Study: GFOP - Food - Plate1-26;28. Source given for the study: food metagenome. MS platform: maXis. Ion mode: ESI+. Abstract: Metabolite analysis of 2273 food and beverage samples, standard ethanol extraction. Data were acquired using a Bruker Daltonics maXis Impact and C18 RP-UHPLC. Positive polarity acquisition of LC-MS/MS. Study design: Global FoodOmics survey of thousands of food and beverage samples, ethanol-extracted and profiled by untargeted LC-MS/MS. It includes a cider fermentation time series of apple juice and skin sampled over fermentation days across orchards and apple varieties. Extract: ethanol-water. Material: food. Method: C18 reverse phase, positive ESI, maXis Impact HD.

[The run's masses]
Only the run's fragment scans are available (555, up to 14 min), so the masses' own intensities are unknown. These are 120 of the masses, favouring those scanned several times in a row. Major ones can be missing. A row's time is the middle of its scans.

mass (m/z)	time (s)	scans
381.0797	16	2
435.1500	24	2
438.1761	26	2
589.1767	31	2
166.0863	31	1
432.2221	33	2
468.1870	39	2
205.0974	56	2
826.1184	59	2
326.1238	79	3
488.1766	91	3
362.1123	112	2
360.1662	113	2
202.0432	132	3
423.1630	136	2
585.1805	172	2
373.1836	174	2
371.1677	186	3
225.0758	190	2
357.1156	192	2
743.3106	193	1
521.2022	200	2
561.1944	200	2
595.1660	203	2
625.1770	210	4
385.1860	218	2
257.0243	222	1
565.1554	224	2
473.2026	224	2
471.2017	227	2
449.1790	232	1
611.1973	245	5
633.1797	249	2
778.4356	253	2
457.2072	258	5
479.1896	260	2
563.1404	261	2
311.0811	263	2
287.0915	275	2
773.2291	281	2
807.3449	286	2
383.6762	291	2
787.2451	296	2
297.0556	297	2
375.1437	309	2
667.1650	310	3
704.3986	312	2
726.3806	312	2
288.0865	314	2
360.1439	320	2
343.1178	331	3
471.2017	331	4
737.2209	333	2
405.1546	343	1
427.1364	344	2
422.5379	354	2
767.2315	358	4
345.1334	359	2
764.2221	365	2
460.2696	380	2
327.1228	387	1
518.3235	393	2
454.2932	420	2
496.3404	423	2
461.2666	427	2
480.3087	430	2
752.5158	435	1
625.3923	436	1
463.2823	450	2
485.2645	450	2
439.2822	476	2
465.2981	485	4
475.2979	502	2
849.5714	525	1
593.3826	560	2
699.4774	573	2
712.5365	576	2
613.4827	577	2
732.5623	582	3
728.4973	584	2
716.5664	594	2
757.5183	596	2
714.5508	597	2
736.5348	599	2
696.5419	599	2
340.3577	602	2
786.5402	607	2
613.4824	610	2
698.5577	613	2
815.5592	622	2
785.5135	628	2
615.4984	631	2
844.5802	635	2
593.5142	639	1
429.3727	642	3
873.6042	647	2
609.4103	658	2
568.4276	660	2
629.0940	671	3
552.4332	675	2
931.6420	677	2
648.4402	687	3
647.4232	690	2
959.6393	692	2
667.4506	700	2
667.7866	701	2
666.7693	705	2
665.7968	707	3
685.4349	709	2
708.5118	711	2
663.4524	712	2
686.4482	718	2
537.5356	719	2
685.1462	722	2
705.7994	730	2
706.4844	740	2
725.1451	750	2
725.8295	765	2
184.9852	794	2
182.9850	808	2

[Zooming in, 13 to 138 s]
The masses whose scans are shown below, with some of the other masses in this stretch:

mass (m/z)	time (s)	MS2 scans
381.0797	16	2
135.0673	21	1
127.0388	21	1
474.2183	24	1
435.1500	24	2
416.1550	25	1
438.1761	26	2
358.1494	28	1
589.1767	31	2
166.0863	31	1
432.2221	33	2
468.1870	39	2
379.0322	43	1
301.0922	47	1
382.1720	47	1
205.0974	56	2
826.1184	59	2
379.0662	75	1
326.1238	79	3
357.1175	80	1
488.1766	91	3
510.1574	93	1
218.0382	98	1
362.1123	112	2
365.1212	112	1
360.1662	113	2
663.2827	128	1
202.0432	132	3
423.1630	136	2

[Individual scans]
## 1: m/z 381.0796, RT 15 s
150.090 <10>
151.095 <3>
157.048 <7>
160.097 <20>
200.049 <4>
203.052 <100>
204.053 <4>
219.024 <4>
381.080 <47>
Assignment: Ion formula C15H18NaO10+; adduct and structure open. This scan alone may not settle the call. Confidence 0.92.
Peak formulas, by exact mass: 203.052 C6H12NaO6+ (C9H6O4 lost); 381.080 C15H18NaO10+ precursor

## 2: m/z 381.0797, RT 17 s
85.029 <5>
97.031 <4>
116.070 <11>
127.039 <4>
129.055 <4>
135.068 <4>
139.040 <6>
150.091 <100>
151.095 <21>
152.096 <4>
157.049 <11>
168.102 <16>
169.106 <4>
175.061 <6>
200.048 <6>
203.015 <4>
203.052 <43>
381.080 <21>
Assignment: Ion formula C15H18NaO10+; adduct and structure open. This scan alone may not settle the call. Some main peaks are unassigned, so the spectrum may be mixed.

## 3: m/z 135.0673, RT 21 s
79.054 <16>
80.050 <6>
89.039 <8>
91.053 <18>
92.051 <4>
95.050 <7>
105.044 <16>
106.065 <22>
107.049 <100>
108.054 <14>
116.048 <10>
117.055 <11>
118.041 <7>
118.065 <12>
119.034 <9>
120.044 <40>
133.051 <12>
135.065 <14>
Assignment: Mass differences fit H2O to 117.055. Fragments with one fitting formula: 133.051 C6H5N4+, 118.065 C8H8N+, 107.049 C7H7O+, 106.065 C7H8N+, 105.044 C6H5N2+, 89.039 C7H5+, 80.050 C5H6N+, 79.054 C6H7+.

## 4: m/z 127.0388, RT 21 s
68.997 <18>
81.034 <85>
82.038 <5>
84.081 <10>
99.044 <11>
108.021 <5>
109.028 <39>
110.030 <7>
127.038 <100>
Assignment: Mass differences fit H2O to 109.028, CO to 99.044, CH2O2 to 81.034. Fragments with one fitting formula: 109.028 C6H5O2+, 99.044 C5H7O2+.

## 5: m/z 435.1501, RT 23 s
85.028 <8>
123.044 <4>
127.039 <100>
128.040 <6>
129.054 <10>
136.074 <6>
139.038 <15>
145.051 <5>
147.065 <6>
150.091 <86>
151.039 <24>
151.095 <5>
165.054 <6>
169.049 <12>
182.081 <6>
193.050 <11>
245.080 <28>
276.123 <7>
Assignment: Likely formula C18H26O12 ([M+H]+, ion C18H27O12+). Confidence 0.84. Class: Organooxygen compounds.
Peak formulas, by exact mass: 85.028 C4H5O2+; 127.039 C6H7O3+; 129.054 C6H9O3+; 139.038 C7H7O3+; 147.065 C6H11O4+; 151.039 C8H7O3+; 165.054 C9H9O3+; 169.049 C8H9O4+; 193.050 C10H9O4+
Chance of each structure for C18H26O12 [M+H]+: 0.17 CC1OC(OCC2OC(Oc3cc(O)cc(O)c3)C(O)C(O)C2O)C(O)C(O)C1O (in silico); 0.83 none of these

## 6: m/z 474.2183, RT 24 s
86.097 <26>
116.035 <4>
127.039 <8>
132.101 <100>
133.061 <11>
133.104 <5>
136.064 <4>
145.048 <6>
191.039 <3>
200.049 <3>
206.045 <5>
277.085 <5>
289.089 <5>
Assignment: Tentative composition C18H36NO13+. Another ion of the same compound would help confirm this. Confidence 0.69.
Peak formulas, by exact mass: 86.097 C5H12N+; 127.039 C6H7O3+; 132.101 C6H14NO2+; 206.045 C10H8NO4+

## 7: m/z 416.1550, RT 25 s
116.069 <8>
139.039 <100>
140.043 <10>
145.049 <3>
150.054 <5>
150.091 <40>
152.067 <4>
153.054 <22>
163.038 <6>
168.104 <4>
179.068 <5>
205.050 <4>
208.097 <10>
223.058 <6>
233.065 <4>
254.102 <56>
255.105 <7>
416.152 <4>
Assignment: Tentative composition C18H26NO10+. Confidence 0.68.
Peak formulas, by exact mass: 139.039 C7H7O3+; 150.054 C8H8NO2+; 150.091 C9H12NO+; 153.054 C8H9O3+; 208.097 C11H14NO3+; 233.065 C9H13O7+ (C9H13NO3 lost); 254.102 C12H16NO5+ (C6H10O5 lost); 416.152 C18H26NO10+ precursor

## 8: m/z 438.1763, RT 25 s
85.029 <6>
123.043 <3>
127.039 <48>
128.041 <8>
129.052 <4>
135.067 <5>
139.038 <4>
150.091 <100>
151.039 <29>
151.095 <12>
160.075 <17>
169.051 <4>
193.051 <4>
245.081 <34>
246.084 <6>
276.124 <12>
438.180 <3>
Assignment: Tentative composition C21H28NO9+. Confidence 0.87.
Peak formulas, by exact mass: 85.029 C4H5O2+; 127.039 C6H7O3+; 150.091 C9H12NO+; 151.039 C8H7O3+; 160.075 C10H10NO+; 245.081 C14H13O4+ (C7H15NO5 lost); 438.180 C21H28NO9+ precursor

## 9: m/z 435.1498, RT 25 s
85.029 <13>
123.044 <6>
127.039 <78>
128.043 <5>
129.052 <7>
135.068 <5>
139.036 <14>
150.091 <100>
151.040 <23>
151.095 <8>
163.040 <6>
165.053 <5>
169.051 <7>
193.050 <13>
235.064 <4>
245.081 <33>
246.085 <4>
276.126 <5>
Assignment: Fragments with one fitting formula: 169.051 C9H5N4+, 150.091 C9H12NO+, 127.039 C6H7O3+, 123.044 C7H7O2+, 85.029 C4H5O2+.

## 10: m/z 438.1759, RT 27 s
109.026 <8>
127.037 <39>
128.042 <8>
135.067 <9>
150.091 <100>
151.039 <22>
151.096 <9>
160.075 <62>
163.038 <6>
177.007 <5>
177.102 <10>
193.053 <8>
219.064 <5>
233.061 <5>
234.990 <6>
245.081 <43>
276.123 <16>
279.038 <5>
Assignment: Tentative composition C21H28NO9+. Confidence 0.87.
Peak formulas, by exact mass: 150.091 C9H12NO+; 151.039 C8H7O3+; 160.075 C10H10NO+; 163.038 C9H7O3+; 219.064 C12H11O4+; 245.081 C14H13O4+ (C7H15NO5 lost); 276.123 C15H18NO4+ (C6H10O5 lost)

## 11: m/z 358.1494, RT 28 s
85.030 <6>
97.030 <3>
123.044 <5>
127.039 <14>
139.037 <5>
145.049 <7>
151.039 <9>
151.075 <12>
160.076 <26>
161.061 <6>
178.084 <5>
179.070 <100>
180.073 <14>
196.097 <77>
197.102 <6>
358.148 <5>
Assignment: Tentative composition C16H24NO8+. Confidence 0.77.
Peak formulas, by exact mass: 123.044 C7H7O2+; 127.039 C6H7O3+; 145.049 C6H9O4+; 151.039 C8H7O3+; 151.075 C9H11O2+; 160.076 C10H10NO+ (C6H14O7 lost); 179.070 C10H11O3+ (C6H13NO5 lost); 196.097 C10H14NO3+ (C6H10O5 lost); 358.148 C16H24NO8+ precursor

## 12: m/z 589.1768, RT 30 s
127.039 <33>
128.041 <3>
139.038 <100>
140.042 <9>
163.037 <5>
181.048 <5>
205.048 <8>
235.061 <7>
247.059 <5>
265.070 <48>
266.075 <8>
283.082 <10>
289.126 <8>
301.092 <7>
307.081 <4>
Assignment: Tentative composition C25H33O16+. Confidence 0.57.
Peak formulas, by exact mass: 127.039 C6H7O3+; 139.038 C7H7O3+; 247.059 C13H11O5+; 265.070 C13H13O6+; 283.082 C13H15O7+; 301.092 C13H17O8+

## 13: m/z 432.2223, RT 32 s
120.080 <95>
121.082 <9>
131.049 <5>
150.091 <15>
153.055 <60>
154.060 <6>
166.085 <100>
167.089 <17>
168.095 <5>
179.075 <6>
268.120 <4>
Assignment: Fragments with one fitting formula: 153.055 C8H9O3+, 150.091 C9H12NO+, 120.080 C8H10N+. Often a marker: 120.080 (phenylalanine immonium); isomers are possible.

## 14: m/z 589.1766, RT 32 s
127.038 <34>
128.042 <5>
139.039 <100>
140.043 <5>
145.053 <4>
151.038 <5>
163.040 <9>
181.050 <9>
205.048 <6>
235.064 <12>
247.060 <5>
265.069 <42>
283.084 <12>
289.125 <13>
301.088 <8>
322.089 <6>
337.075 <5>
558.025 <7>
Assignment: Tentative composition C25H33O16+. Confidence 0.57.
Peak formulas, by exact mass: 127.038 C6H7O3+; 139.039 C7H7O3+; 151.038 C8H7O3+; 181.050 C9H9O4+; 247.060 C13H11O5+; 265.069 C13H13O6+; 337.075 C12H17O11+

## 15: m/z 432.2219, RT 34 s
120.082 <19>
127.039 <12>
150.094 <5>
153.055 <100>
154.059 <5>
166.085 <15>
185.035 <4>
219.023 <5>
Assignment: Fragments with one fitting formula: 153.055 C8H9O3+, 127.039 C6H7O3+.

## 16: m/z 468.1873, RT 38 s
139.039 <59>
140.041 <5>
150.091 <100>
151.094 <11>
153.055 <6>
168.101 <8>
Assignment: Fragments with one fitting formula: 153.055 C8H9O3+, 150.091 C9H12NO+, 139.039 C7H7O3+.

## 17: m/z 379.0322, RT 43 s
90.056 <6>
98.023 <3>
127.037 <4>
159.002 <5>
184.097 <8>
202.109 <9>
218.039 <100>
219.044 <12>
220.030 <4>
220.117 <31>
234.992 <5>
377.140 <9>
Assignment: Reads as inorganic or metal-containing ion. This scan alone may not settle the call. Confidence 0.78.

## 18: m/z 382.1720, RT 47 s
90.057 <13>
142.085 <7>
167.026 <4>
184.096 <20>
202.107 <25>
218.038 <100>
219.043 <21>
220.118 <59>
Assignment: Ion formula C15H28NO10+; adduct and structure open. Some main peaks are unassigned, so the spectrum may be mixed.

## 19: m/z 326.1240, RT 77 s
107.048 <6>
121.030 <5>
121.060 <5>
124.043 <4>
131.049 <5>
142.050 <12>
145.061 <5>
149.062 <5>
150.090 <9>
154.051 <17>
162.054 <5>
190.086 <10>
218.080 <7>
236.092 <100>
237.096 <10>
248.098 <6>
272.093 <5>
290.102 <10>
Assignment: Tentative composition C15H20NO7+. Another ion of the same compound would help confirm this. Confidence 0.57.
Peak formulas, by exact mass: 107.048 C7H7O+; 131.049 C9H7O+ (C6H13NO6 lost); 142.050 C6H8NO3+ (C9H12O4 lost); 190.086 C11H12NO2+ (C4H8O5 lost); 236.092 C12H14NO4+ (C3H6O3 lost); 290.102 C15H16NO5+ (2 H2O lost)

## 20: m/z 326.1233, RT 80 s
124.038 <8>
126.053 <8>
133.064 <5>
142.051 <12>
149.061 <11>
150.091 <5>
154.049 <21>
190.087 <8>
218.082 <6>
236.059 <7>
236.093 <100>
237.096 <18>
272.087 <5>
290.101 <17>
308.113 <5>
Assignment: Ion formula C15H20NO7+; adduct and structure open.

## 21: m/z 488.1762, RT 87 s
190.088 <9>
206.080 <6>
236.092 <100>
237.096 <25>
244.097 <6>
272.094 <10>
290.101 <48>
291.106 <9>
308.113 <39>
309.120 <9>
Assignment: Likely formula C21H29NO12 ([M+H]+, ion C21H30NO12+). Confidence 0.86.
Peak formulas, by exact mass: 206.080 C11H12NO3+; 236.092 C12H14NO4+; 244.097 C14H14NO3+; 290.101 C15H16NO5+ (C6H14O7 lost); 308.113 C15H18NO6+ (C6H12O6 lost)

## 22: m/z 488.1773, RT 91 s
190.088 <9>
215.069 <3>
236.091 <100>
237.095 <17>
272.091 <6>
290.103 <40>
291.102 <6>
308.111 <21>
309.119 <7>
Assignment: Likely formula C21H29NO12 ([M+H]+, ion C21H30NO12+). Confidence 0.86.
Peak formulas, by exact mass: 236.091 C12H14NO4+; 290.103 C15H16NO5+ (C6H14O7 lost); 291.102 C19H15O3+

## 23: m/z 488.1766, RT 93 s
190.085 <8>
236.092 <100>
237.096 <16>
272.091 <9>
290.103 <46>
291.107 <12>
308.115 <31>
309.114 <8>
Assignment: Likely formula C21H29NO12 ([M+H]+, ion C21H30NO12+). Confidence 0.86.
Peak formulas, by exact mass: 236.092 C12H14NO4+; 290.103 C15H16NO5+ (C6H14O7 lost)

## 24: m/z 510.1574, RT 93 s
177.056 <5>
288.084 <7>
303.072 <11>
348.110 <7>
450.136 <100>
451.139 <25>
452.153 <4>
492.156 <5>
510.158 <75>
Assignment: Elutes with scan 21, and together they fit one molecule, C21H29NO12, as [M+H]+ there and [M+Na]+ here. So this ion is probably C21H29NNaO12+.
Peak formulas, by exact mass: 288.084 C13H15NNaO5+; 303.072 C12H15O9+; 450.136 C19H25NNaO10+ (C2H4O2 lost); 510.158 C21H29NNaO12+ precursor

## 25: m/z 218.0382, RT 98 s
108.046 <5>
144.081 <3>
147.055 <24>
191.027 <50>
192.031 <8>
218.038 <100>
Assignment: Likely 5-Hydroxythiabendazole, Oc1ccc2nc(-c3cscn3)[nH]c2c1 (C10H7N3OS, [M+H]+). Confidence 0.81. Class: Benzimidazoles.
Peak formulas, by exact mass: 147.055 C8H7N2O+ (C2HNS lost); 191.027 C9H7N2OS+ (HCN lost); 218.038 C10H8N3OS+ precursor
Chance of each structure for C10H7N3OS [M+H]+: 0.81 5-Hydroxythiabendazole, Oc1ccc2nc(-c3cscn3)[nH]c2c1; 0.05 2-(1,3-thiazol-4-yl)-1H-benzimidazol-4-ol, Oc1cccc2[nH]c(-c3cscn3)nc12; 0.14 none of these

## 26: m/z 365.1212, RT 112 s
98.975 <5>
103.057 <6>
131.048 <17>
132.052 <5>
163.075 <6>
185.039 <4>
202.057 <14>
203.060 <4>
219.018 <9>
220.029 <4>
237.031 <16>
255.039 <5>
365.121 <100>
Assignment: Ion formula C16H22NaO8+; adduct and structure open. Another ion of the same compound would help confirm this.

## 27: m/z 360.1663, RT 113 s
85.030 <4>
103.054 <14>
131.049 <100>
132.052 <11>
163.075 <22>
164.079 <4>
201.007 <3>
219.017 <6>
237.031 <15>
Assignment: Likely coniferin, COc1cc(C=CCO)ccc1OC1OC(CO)C(O)C(O)C1O or a close isomer (C16H22O8, [M+NH4]+). Confidence 0.76.
Peak formulas, by exact mass: 103.054 C8H7+; 131.049 C9H7O+; 163.075 C10H11O2+ (C6H15NO6 lost)
Chance of each structure for C16H22O8 [M+NH4]+: 0.38 coniferin, COc1cc(C=CCO)ccc1OC1OC(CO)C(O)C(O)C1O; 0.08 COc1cc(C=CCOC2OC(CO)C(O)C(O)C2O)ccc1O; 0.54 none of these

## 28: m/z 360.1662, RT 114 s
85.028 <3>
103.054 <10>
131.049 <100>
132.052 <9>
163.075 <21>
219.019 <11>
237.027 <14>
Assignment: Likely coniferin, COc1cc(C=CCO)ccc1OC1OC(CO)C(O)C(O)C1O or a close isomer (C16H22O8, [M+NH4]+). Confidence 0.76.
Peak formulas, by exact mass: 103.054 C8H7+; 131.049 C9H7O+; 163.075 C10H11O2+ (C6H15NO6 lost)
Chance of each structure for C16H22O8 [M+NH4]+: 0.38 coniferin, COc1cc(C=CCO)ccc1OC1OC(CO)C(O)C(O)C1O; 0.08 COc1cc(C=CCOC2OC(CO)C(O)C(O)C2O)ccc1O; 0.54 none of these

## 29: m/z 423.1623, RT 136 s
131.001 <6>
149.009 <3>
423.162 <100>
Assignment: Ion formula C19H28NaO9+; adduct and structure open. Another ion of the same compound would help confirm this.

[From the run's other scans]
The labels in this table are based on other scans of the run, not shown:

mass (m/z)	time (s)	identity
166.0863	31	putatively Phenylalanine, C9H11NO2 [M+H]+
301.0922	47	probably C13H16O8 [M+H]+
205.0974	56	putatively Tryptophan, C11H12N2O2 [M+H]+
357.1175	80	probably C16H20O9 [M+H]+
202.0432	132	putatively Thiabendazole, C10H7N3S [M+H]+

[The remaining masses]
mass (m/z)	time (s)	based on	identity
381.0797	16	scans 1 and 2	probably C15H18NaO10+
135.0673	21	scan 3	unassigned
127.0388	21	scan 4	unassigned
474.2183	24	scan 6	tentatively C18H36NO13+
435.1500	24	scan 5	probably C18H26O12 [M+H]+
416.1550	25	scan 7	tentatively C18H26NO10+
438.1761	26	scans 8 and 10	tentatively C21H28NO9+
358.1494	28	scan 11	tentatively C16H24NO8+
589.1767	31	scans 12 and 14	tentatively C25H33O16+
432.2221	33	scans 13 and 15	unassigned
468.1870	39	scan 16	unassigned
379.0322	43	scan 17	probably an inorganic or metal-containing ion
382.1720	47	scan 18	probably C15H28NO10+ (the spectrum may be mixed)
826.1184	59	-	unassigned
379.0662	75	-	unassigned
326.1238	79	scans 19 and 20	tentatively C15H20NO7+
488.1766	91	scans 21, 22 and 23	probably C21H29NO12 [M+H]+
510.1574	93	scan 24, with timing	probably [M+Na]+ of the molecule that gives 488.1766 (C21H29NO12)
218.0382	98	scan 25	likely 5-Hydroxythiabendazole, C10H7N3OS [M+H]+
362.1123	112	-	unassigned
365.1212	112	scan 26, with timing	probably [M+Na]+ of the molecule that gives 360.1662 (likely coniferin or an isomer)
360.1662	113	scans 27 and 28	likely coniferin or an isomer, C16H22O8 [M+NH4]+
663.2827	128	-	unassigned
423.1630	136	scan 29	probably C19H28NaO9+

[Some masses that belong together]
- At 91 s, 2 masses probably come from one molecule, C21H29NO12: 488.1766 [M+H]+ and 510.1574 [M+Na]+.
- At 113 s, 2 masses probably come from one molecule, likely coniferin or an isomer (C16H22O8): 360.1662 [M+NH4]+ and 365.1212 [M+Na]+.